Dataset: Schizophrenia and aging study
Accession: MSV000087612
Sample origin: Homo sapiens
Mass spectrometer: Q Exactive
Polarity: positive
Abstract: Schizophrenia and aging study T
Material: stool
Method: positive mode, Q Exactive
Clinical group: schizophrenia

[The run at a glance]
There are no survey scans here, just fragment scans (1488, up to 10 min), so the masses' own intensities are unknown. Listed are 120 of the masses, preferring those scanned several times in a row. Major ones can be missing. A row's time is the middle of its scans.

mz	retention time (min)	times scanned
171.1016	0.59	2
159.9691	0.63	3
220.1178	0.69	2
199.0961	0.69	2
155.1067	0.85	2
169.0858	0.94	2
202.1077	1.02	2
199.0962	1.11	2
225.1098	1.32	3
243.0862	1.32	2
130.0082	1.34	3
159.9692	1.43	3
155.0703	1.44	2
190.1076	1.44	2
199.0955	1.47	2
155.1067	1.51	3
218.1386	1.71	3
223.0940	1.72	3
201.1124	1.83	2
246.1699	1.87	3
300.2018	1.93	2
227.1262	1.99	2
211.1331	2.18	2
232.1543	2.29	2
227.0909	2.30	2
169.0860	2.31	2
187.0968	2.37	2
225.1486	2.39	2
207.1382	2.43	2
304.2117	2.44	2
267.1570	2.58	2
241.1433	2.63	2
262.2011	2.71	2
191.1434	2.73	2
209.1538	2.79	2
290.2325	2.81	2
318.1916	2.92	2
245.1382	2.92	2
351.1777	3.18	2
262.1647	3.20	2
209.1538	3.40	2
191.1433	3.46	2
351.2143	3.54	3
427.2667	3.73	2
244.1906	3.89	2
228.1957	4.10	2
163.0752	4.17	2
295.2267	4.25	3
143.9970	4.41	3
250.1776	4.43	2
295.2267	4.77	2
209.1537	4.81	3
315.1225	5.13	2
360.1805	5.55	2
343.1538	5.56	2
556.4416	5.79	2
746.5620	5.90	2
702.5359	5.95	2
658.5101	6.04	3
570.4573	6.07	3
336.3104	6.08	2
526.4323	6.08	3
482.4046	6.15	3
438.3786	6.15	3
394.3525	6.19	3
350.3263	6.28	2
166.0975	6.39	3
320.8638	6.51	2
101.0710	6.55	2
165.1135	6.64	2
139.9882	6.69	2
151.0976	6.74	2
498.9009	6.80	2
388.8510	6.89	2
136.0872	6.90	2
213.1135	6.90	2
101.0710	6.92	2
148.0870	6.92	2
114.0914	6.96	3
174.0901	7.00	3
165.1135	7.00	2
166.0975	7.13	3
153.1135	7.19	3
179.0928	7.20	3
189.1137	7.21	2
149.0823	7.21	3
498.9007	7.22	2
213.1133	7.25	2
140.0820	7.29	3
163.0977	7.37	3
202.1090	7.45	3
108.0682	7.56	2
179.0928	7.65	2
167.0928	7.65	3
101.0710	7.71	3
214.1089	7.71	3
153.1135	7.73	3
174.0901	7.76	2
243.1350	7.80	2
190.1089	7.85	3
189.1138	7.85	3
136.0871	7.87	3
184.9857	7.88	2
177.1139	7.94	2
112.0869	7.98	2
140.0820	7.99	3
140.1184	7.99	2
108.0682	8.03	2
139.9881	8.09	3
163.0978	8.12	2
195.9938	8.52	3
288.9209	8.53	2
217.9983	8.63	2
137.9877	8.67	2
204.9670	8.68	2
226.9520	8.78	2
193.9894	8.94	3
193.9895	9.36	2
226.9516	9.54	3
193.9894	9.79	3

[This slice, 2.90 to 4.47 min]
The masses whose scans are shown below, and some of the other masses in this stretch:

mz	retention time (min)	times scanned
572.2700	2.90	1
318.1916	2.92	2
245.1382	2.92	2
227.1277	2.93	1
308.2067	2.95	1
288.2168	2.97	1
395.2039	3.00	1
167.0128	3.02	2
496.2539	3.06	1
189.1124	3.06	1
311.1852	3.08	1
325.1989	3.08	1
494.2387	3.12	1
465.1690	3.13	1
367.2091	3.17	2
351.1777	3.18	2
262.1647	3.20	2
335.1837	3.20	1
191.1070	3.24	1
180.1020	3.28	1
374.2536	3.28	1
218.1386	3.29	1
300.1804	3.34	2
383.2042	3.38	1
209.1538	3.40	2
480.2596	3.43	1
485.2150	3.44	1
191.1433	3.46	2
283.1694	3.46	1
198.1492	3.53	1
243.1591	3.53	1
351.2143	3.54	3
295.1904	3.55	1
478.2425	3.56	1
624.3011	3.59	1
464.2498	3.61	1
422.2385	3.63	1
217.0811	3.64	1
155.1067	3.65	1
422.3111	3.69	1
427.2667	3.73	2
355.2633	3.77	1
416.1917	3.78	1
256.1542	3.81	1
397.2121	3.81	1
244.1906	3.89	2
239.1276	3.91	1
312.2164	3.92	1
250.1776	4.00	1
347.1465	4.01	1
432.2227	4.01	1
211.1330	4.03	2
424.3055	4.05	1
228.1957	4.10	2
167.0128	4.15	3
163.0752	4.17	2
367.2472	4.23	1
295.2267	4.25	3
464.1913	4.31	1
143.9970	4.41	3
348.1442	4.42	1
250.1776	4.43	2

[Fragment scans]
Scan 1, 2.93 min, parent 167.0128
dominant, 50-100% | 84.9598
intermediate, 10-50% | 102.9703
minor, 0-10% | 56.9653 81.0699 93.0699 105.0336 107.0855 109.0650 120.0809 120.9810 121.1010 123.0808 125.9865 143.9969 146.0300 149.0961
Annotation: Likely inorganic or metal-containing ion. Estimated probability 0.80.

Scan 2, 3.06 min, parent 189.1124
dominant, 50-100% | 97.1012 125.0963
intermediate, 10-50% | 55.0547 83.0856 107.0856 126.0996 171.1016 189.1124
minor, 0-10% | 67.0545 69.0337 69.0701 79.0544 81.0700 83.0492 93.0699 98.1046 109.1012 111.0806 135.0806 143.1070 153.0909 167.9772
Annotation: The ion is C9H17O4+. Estimated probability 1.00. Class: Fatty Acyls.
Annotated peaks:
  189.1124: precursor
  171.1016: C9H15O3+
  153.0909: C9H13O2+
  143.1070: C8H15O2+
  135.0806: C9H11O+
  125.0963: C8H13O+
  109.1012: C8H13+
  107.0856: C8H11+
  97.1012: C7H13+
  93.0699: C7H9+
  83.0856: C6H11+
  81.0700: C6H9+
  79.0544: C6H7+
  69.0701: C5H9+
  69.0337: C4H5O+
  67.0545: C5H7+
  55.0547: C4H7+

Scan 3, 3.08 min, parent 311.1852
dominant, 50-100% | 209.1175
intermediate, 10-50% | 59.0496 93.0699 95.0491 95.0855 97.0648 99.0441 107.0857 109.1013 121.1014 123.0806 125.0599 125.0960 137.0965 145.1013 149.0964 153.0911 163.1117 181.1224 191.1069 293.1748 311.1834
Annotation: Ion formula probably C17H27O5+. This scan alone may not settle the call. Estimated probability 0.86.
Annotated peaks:
  311.1834: precursor
  293.1748: C17H25O4+
  209.1175: C12H17O3+
  191.1069: C12H15O2+
  181.1224: C11H17O2+
  163.1117: C11H15O+
  153.0911: C9H13O2+
  149.0964: C10H13O+
  145.1013: C11H13+
  137.0965: C9H13O+
  125.0960: C8H13O+
  125.0599: C7H9O2+
  123.0806: C8H11O+
  121.1014: C9H13+
  109.1013: C8H13+
  107.0857: C8H11+
  99.0441: C5H7O2+
  97.0648: C6H9O+
  95.0855: C7H11+
  95.0491: C6H7O+
  93.0699: C7H9+
  59.0496: C3H7O+

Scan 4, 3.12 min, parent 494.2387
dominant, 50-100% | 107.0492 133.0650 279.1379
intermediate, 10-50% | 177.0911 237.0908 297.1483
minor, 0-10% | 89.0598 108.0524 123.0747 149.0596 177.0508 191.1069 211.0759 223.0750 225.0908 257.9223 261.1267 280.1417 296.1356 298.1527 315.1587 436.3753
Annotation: Likely formula C25H32O9 ([M+NH4]+, ion C25H36NO9+). Estimated probability 0.98.
Annotated peaks:
  315.1587: C19H23O4+
  297.1483: C19H21O3+
  261.1267: C19H17O+
  237.0908: C16H13O2+
  225.0908: C15H13O2+
  223.0750: C15H11O2+
  211.0759: C14H11O2+
  191.1069: C12H15O2+
  177.0911: C11H13O2+
  149.0596: C9H9O2+
  133.0650: C9H9O+
  107.0492: C7H7O+
  89.0598: C4H9O2+

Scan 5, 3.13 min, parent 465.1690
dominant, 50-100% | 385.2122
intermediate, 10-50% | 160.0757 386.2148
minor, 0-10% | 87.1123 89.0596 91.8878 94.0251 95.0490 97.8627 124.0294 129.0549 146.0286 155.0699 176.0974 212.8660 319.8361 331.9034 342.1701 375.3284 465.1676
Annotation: Losses from the precursor: SO3 to 385.2122. Fragments with one fitting formula: 155.0699 C8H11O3+, 89.0596 C4H9O2+. Formula candidates: C22H29N2O7S+, score 0.27. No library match.

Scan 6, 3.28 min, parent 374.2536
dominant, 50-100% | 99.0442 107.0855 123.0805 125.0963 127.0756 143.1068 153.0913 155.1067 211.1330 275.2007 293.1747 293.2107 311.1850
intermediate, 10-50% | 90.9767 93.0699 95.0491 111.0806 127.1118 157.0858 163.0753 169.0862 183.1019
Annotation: The ion is C19H36NO6+. Estimated probability 0.91.
Annotated peaks:
  311.1850: C17H27O5+
  293.2107: C18H29O3+
  293.1747: C17H25O4+
  275.2007: C18H27O2+
  211.1330: C12H19O3+
  183.1019: C10H15O3+
  169.0862: C9H13O3+
  163.0753: C10H11O2+
  157.0858: C8H13O3+
  155.1067: C9H15O2+
  153.0913: C9H13O2+
  143.1068: C8H15O2+
  127.1118: C8H15O+
  127.0756: C7H11O2+
  125.0963: C8H13O+
  123.0805: C8H11O+
  111.0806: C7H11O+
  107.0855: C8H11+
  99.0442: C5H7O2+
  95.0491: C6H7O+
  93.0699: C7H9+

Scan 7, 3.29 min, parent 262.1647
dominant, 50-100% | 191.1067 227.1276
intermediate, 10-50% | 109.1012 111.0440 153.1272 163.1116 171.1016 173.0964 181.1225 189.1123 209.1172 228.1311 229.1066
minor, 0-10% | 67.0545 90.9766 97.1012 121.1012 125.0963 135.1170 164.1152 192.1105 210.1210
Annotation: Likely formula C12H20O5 ([M+NH4]+, ion C12H24NO5+). Estimated probability 0.97.
Annotated peaks:
  227.1276: C12H19O4+
  209.1172: C12H17O3+
  191.1067: C12H15O2+
  189.1123: C9H17O4+
  181.1225: C11H17O2+
  173.0964: C12H13O+
  171.1016: C9H15O3+
  163.1116: C11H15O+
  153.1272: C10H17O+
  135.1170: C10H15+
  125.0963: C8H13O+
  121.1012: C9H13+
  111.0440: C6H7O2+
  109.1012: C8H13+
  97.1012: C7H13+
  67.0545: C5H7+

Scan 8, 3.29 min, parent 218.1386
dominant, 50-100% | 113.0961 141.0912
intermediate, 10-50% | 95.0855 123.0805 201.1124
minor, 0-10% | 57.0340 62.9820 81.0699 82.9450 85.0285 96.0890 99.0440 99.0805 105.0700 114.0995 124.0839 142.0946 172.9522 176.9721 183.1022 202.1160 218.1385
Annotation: The ion is C10H20NO4+. Estimated probability 1.00.
Annotated peaks:
  218.1385: precursor
  201.1124: C10H17O4+
  141.0912: C8H13O2+
  123.0805: C8H11O+
  113.0961: C7H13O+
  99.0440: C5H7O2+
  95.0855: C7H11+
  85.0285: C4H5O2+
  81.0699: C6H9+

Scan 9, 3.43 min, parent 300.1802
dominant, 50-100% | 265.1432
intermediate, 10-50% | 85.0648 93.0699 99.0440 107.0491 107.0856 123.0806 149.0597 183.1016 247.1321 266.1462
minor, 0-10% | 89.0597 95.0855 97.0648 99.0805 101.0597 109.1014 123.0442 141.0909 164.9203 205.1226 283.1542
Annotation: Likely formula C15H22O5 ([M+NH4]+, ion C15H26NO5+). Estimated probability 0.96.
Annotated peaks:
  283.1542: C15H23O5+
  265.1432: C15H21O4+
  247.1321: C15H19O3+
  205.1226: C13H17O2+
  183.1016: C10H15O3+
  149.0597: C9H9O2+
  141.0909: C8H13O2+
  123.0806: C8H11O+
  123.0442: C7H7O2+
  109.1014: C8H13+
  107.0856: C8H11+
  107.0491: C7H7O+
  101.0597: C5H9O2+
  99.0805: C6H11O+
  99.0440: C5H7O2+
  97.0648: C6H9O+
  95.0855: C7H11+
  93.0699: C7H9+
  89.0597: C4H9O2+
  85.0648: C5H9O+

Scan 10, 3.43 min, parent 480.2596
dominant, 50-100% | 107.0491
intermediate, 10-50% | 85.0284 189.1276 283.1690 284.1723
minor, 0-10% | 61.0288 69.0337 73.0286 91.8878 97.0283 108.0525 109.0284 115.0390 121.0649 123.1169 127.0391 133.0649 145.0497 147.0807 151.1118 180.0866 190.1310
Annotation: Putatively 2-[1,7-bis(4-hydroxyphenyl)heptan-3-yloxy]-6-(hydroxymethyl)oxane-3,4,5-triol (C25H34O8, [M+NH4]+): OCC1OC(OC(CCCCc2ccc(O)cc2)CCc2ccc(O)cc2)C(O)C(O)C1O A positional isomer or stereoisomer could give the same spectrum.
Annotated peaks:
  283.1690: C19H23O2+
  189.1276: C13H17O+
  147.0807: C10H11O+
  145.0497: C6H9O4+
  133.0649: C9H9O+
  127.0391: C6H7O3+
  121.0649: C8H9O+
  109.0284: C6H5O2+
  107.0491: C7H7O+
  97.0283: C5H5O2+
  85.0284: C4H5O2+
  69.0337: C4H5O+
  61.0288: C2H5O2+

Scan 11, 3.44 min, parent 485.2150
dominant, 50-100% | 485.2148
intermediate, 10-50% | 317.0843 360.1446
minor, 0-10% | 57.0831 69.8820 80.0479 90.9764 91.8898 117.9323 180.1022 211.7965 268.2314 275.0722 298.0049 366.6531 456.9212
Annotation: Comes out with scan 10, and the two masses fit one molecule, C25H34O8, as [M+NH4]+ there and [M+Na]+ here. The ion is then C25H34NaO8+.

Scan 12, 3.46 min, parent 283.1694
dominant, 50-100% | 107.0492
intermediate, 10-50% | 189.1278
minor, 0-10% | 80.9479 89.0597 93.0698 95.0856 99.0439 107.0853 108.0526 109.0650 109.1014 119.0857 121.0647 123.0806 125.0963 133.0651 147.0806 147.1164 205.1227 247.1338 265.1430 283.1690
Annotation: The ion is C19H23O2+. Estimated probability 1.00.
Annotated peaks:
  283.1690: precursor
  205.1227: C13H17O2+
  189.1278: C13H17O+
  147.0806: C10H11O+
  133.0651: C9H9O+
  107.0492: C7H7O+
Possible structures for C19H24O3 [M+H-H2O]+ (probability):
  Centrolobol, Oc1ccc(CCCCC(O)CCc2ccc(O)cc2)cc1 (0.10)
  other (0.90)

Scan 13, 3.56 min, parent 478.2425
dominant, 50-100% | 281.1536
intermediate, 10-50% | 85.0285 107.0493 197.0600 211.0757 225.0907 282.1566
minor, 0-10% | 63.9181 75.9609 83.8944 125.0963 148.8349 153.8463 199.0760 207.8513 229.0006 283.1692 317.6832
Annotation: Likely formula C25H32O8 ([M+NH4]+, ion C25H36NO8+). Estimated probability 0.96.
Annotated peaks:
  283.1692: C19H23O2+
  281.1536: C19H21O2+
  225.0907: C15H13O2+
  211.0757: C14H11O2+
  199.0760: C13H11O2+
  197.0600: C13H9O2+
  125.0963: C8H13O+
  107.0493: C7H7O+
  85.0285: C4H5O2+

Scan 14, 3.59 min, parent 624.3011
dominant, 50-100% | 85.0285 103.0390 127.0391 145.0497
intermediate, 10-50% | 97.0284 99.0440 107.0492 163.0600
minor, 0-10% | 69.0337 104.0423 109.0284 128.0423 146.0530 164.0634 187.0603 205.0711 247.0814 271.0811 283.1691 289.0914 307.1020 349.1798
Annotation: Likely formula C31H42O12 ([M+NH4]+, ion C31H46NO12+). Estimated probability 0.97.
Annotated peaks:
  307.1020: C12H19O9+
  271.0811: C12H15O7+
  247.0814: C10H15O7+
  205.0711: C8H13O6+
  187.0603: C8H11O5+
  163.0600: C6H11O5+
  145.0497: C6H9O4+
  127.0391: C6H7O3+
  109.0284: C6H5O2+
  107.0492: C7H7O+
  103.0390: C4H7O3+
  99.0440: C5H7O2+
  97.0284: C5H5O2+
  85.0285: C4H5O2+
  69.0337: C4H5O+
Possible structures for C31H42O12 [M+NH4]+ (probability):
  CC(O)(CC(=O)O)CC(=O)OCC1OC(OC(CCCCc2ccc(O)cc2)CCc2ccc(O)cc2)C(O)C(O)C1O (in silico) (0.15)
  other (0.85)

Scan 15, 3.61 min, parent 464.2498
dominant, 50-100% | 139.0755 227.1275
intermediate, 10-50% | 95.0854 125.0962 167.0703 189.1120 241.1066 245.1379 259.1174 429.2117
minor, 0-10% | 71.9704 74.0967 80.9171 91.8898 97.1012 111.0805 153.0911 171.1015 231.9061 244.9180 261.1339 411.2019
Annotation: Ion formula probably C21H38NO10+.
Annotated peaks:
  429.2117: C21H33O9+
  411.2019: C21H31O8+
  261.1339: C12H21O6+
  259.1174: C12H19O6+
  245.1379: C12H21O5+
  241.1066: C12H17O5+
  227.1275: C12H19O4+
  189.1120: C9H17O4+
  171.1015: C9H15O3+
  167.0703: C9H11O3+
  153.0911: C9H13O2+
  139.0755: C8H11O2+
  125.0962: C8H13O+
  111.0805: C7H11O+
  97.1012: C7H13+
  95.0854: C7H11+

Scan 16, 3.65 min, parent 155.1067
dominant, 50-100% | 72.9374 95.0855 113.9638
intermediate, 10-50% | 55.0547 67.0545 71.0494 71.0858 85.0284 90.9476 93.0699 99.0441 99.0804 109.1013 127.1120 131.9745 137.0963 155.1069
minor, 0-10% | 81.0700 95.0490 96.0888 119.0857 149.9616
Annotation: The ion is C9H15O2+. Estimated probability 1.00.
Annotated peaks:
  155.1069: precursor
  137.0963: C9H13O+
  127.1120: C8H15O+
  119.0857: C9H11+
  109.1013: C8H13+
  99.0804: C6H11O+
  99.0441: C5H7O2+
  95.0855: C7H11+
  95.0490: C6H7O+
  93.0699: C7H9+
  85.0284: C4H5O2+
  81.0700: C6H9+
  71.0858: C5H11+
  71.0494: C4H7O+
  67.0545: C5H7+
  55.0547: C4H7+
Possible structures (probability):
  5-pentyl-3H-furan-2-one, CCCCCC1=CCC(=O)O1 as [M+H]+ (0.08)
  4-oxononanoic acid, CCCCCC(=O)CCC(=O)O as [M+H-H2O]+ (0.06)
  other (0.86)

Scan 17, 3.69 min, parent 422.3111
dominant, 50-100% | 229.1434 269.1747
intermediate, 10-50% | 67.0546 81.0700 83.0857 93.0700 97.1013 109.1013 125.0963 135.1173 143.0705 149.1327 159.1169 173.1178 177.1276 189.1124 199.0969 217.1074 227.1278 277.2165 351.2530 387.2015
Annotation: Tentatively the lipid MG 18:1;O3 (C21H40O7, [M+NH4]+). Estimated probability 0.52.
Annotated peaks:
  351.2530: C21H35O4+
  277.2165: C18H29O2+
  229.1434: C12H21O4+
  227.1278: C12H19O4+
  217.1074: C10H17O5+
  199.0969: C10H15O4+
  189.1124: C9H17O4+
  177.1276: C12H17O+
  173.1178: C9H17O3+
  159.1169: C12H15+
  149.1327: C11H17+
  143.0705: C7H11O3+
  135.1173: C10H15+
  125.0963: C8H13O+
  109.1013: C8H13+
  97.1013: C7H13+
  93.0700: C7H9+
  83.0857: C6H11+
  81.0700: C6H9+
  67.0546: C5H7+

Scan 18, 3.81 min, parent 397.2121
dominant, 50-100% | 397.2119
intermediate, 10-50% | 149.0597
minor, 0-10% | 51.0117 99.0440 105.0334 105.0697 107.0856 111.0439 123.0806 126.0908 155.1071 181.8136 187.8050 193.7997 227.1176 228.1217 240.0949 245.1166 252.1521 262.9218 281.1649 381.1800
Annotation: Likely formula C23H28N2O4 ([M+H]+, ion C23H29N2O4+). Estimated probability 0.85.
Annotated peaks:
  397.2119: precursor
  381.1800: C22H25N2O4+
  281.1649: C18H21N2O+
  245.1166: C15H17O3+
  227.1176: C14H15N2O+
  155.1071: C9H15O2+
  149.0597: C9H9O2+
  126.0908: C7H12NO+
  123.0806: C8H11O+
  111.0439: C6H7O2+
  107.0856: C8H11+
  105.0697: C8H9+
  105.0334: C7H5O+
  99.0440: C5H7O2+

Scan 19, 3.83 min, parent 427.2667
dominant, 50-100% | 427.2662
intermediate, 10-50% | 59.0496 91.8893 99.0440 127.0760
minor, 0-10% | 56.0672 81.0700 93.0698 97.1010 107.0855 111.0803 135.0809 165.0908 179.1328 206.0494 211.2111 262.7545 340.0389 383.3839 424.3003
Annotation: Comes out with scan 17, and the two masses fit one molecule, C21H40O7, as [M+NH4]+ there and [M+Na]+ here. The ion is then C21H40NaO7+.
Annotated peaks:
  427.2662: precursor
  165.0908: C10H13O2+
  135.0809: C9H11O+
  127.0760: C7H11O2+
  111.0803: C7H11O+
  107.0855: C8H11+
  99.0440: C5H7O2+
  97.1010: C7H13+
  93.0698: C7H9+
  81.0700: C6H9+
  59.0496: C3H7O+

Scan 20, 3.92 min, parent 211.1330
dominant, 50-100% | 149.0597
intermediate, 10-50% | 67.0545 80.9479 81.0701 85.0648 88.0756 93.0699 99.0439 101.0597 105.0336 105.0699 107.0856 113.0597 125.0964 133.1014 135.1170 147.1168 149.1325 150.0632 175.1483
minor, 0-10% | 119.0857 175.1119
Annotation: The ion is C12H19O3+. Estimated probability 1.00.
Annotated peaks:
  175.1119: C12H15O+
  149.1325: C11H17+
  149.0597: C9H9O2+
  147.1168: C11H15+
  135.1170: C10H15+
  133.1014: C10H13+
  125.0964: C8H13O+
  119.0857: C9H11+
  113.0597: C6H9O2+
  107.0856: C8H11+
  105.0699: C8H9+
  105.0336: C7H5O+
  101.0597: C5H9O2+
  99.0439: C5H7O2+
  93.0699: C7H9+
  85.0648: C5H9O+
  81.0701: C6H9+
  67.0545: C5H7+

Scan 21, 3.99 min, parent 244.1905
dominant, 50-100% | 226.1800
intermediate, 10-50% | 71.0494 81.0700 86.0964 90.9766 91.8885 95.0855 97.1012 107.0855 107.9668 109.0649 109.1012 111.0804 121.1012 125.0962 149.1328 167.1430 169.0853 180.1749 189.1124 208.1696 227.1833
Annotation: The ion is C13H26NO3+. Estimated probability 0.99.
Annotated peaks:
  226.1800: C13H24NO2+
  208.1696: C13H22NO+
  180.1749: C12H22N+
  167.1430: C11H19O+
  149.1328: C11H17+
  125.0962: C8H13O+
  121.1012: C9H13+
  111.0804: C7H11O+
  109.1012: C8H13+
  109.0649: C7H9O+
  107.0855: C8H11+
  97.1012: C7H13+
  95.0855: C7H11+
  86.0964: C5H12N+
  81.0700: C6H9+
  71.0494: C4H7O+

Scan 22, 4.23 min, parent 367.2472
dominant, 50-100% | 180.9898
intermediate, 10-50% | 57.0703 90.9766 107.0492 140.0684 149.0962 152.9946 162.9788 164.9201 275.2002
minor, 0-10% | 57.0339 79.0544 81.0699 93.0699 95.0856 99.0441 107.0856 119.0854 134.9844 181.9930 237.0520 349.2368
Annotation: Ion formula probably C21H35O5+. This scan alone may not settle the call. Some main peaks are unassigned, so the spectrum may be mixed.

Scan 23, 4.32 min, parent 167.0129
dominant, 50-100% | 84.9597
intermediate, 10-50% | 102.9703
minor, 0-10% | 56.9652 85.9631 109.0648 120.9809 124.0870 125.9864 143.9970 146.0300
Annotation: Likely inorganic or metal-containing ion. Estimated probability 0.80.

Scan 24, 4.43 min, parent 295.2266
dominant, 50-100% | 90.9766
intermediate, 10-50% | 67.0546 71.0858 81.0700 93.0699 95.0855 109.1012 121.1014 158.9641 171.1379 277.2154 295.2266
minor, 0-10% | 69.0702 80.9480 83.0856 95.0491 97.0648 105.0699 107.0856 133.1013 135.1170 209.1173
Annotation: Likely formula C18H30O3 ([M+H]+, ion C18H31O3+). Estimated probability 0.82.
Annotated peaks:
  295.2266: precursor
  277.2154: C18H29O2+
  209.1173: C12H17O3+
  171.1379: C10H19O2+
  135.1170: C10H15+
  133.1013: C10H13+
  121.1014: C9H13+
  109.1012: C8H13+
  107.0856: C8H11+
  105.0699: C8H9+
  97.0648: C6H9O+
  95.0855: C7H11+
  95.0491: C6H7O+
  93.0699: C7H9+
  83.0856: C6H11+
  81.0700: C6H9+
  71.0858: C5H11+
  69.0702: C5H9+
  67.0546: C5H7+

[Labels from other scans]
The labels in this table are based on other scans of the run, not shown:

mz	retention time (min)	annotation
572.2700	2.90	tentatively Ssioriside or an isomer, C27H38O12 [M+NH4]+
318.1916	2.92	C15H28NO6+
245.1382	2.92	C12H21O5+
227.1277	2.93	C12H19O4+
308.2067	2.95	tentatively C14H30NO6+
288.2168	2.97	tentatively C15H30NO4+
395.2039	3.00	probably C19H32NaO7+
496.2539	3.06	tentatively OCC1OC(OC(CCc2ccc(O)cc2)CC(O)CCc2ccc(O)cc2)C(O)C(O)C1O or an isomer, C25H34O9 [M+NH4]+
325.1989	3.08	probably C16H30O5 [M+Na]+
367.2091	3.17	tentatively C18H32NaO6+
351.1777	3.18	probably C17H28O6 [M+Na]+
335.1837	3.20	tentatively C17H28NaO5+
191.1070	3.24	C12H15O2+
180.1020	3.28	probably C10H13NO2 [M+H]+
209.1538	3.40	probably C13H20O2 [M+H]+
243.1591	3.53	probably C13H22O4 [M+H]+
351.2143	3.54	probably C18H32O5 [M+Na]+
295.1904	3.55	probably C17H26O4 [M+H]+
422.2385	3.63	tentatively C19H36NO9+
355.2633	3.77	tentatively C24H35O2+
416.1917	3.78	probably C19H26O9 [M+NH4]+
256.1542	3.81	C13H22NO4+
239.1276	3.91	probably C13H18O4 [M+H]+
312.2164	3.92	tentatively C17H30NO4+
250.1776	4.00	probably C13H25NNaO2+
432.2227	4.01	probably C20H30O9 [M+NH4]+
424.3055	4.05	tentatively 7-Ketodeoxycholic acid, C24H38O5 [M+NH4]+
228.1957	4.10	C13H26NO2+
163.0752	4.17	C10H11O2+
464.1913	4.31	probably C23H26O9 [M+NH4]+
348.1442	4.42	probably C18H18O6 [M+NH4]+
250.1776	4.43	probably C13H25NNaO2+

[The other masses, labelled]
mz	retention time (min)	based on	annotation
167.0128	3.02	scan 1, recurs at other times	probably an inorganic or metal-containing ion (perhaps background, or a peak's tail)
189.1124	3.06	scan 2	C9H17O4+
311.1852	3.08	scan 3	tentatively C17H27O5+
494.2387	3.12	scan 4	probably C25H32O9 [M+NH4]+
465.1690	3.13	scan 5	unknown
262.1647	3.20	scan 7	probably C12H20O5 [M+NH4]+
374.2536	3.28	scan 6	C19H36NO6+
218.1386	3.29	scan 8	C10H20NO4+
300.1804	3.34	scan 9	probably C15H22O5 [M+NH4]+
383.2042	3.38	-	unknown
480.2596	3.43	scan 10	putatively 2-[1,7-bis(4-hydroxyphenyl)heptan-3-yloxy]-6-(hydroxymethyl)oxane-3,4,5-triol or an isomer, C25H34O8 [M+NH4]+
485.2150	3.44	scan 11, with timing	probably [M+Na]+ of the molecule that gives 480.2596 (C25H34O8)
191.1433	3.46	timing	probably [M+H-H2O]+ of the molecule that gives 209.1538 (C13H20O2)
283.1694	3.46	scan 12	C19H23O2+
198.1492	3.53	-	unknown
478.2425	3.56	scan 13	probably C25H32O8 [M+NH4]+
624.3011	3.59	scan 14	probably C31H42O12 [M+NH4]+
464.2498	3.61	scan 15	tentatively C21H38NO10+
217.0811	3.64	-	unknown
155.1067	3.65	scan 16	C9H15O2+
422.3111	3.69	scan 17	tentatively MG 18:1;O3, C21H40O7 [M+NH4]+
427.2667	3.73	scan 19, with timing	probably [M+Na]+ of the molecule that gives 422.3111 (tentatively MG 18:1;O3)
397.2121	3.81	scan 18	probably C23H28N2O4 [M+H]+
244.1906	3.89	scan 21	C13H26NO3+
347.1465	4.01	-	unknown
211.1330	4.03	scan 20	C12H19O3+
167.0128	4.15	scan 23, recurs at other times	probably an inorganic or metal-containing ion (perhaps background, or a peak's tail)
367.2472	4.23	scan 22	tentatively C21H35O5+ (the spectrum may be mixed)
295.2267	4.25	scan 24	probably C18H30O3 [M+H]+
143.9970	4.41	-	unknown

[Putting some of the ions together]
- At 3.40 min, 2 masses probably come from one molecule, C13H20O2: 209.1538 [M+H]+ and 191.1433 [M+H-H2O]+.
- At 3.43 min, 2 masses probably come from one molecule, putatively 2-[1,7-bis(4-hydroxyphenyl)heptan-3-yloxy]-6-(hydroxymethyl)oxane-3,4,5-triol or an isomer (C25H34O8): 480.2596 [M+NH4]+ and 485.2150 [M+Na]+.
- At 3.69 min, 2 masses probably come from one molecule, tentatively MG 18:1;O3 (C21H40O7): 422.3111 [M+NH4]+ and 427.2667 [M+Na]+.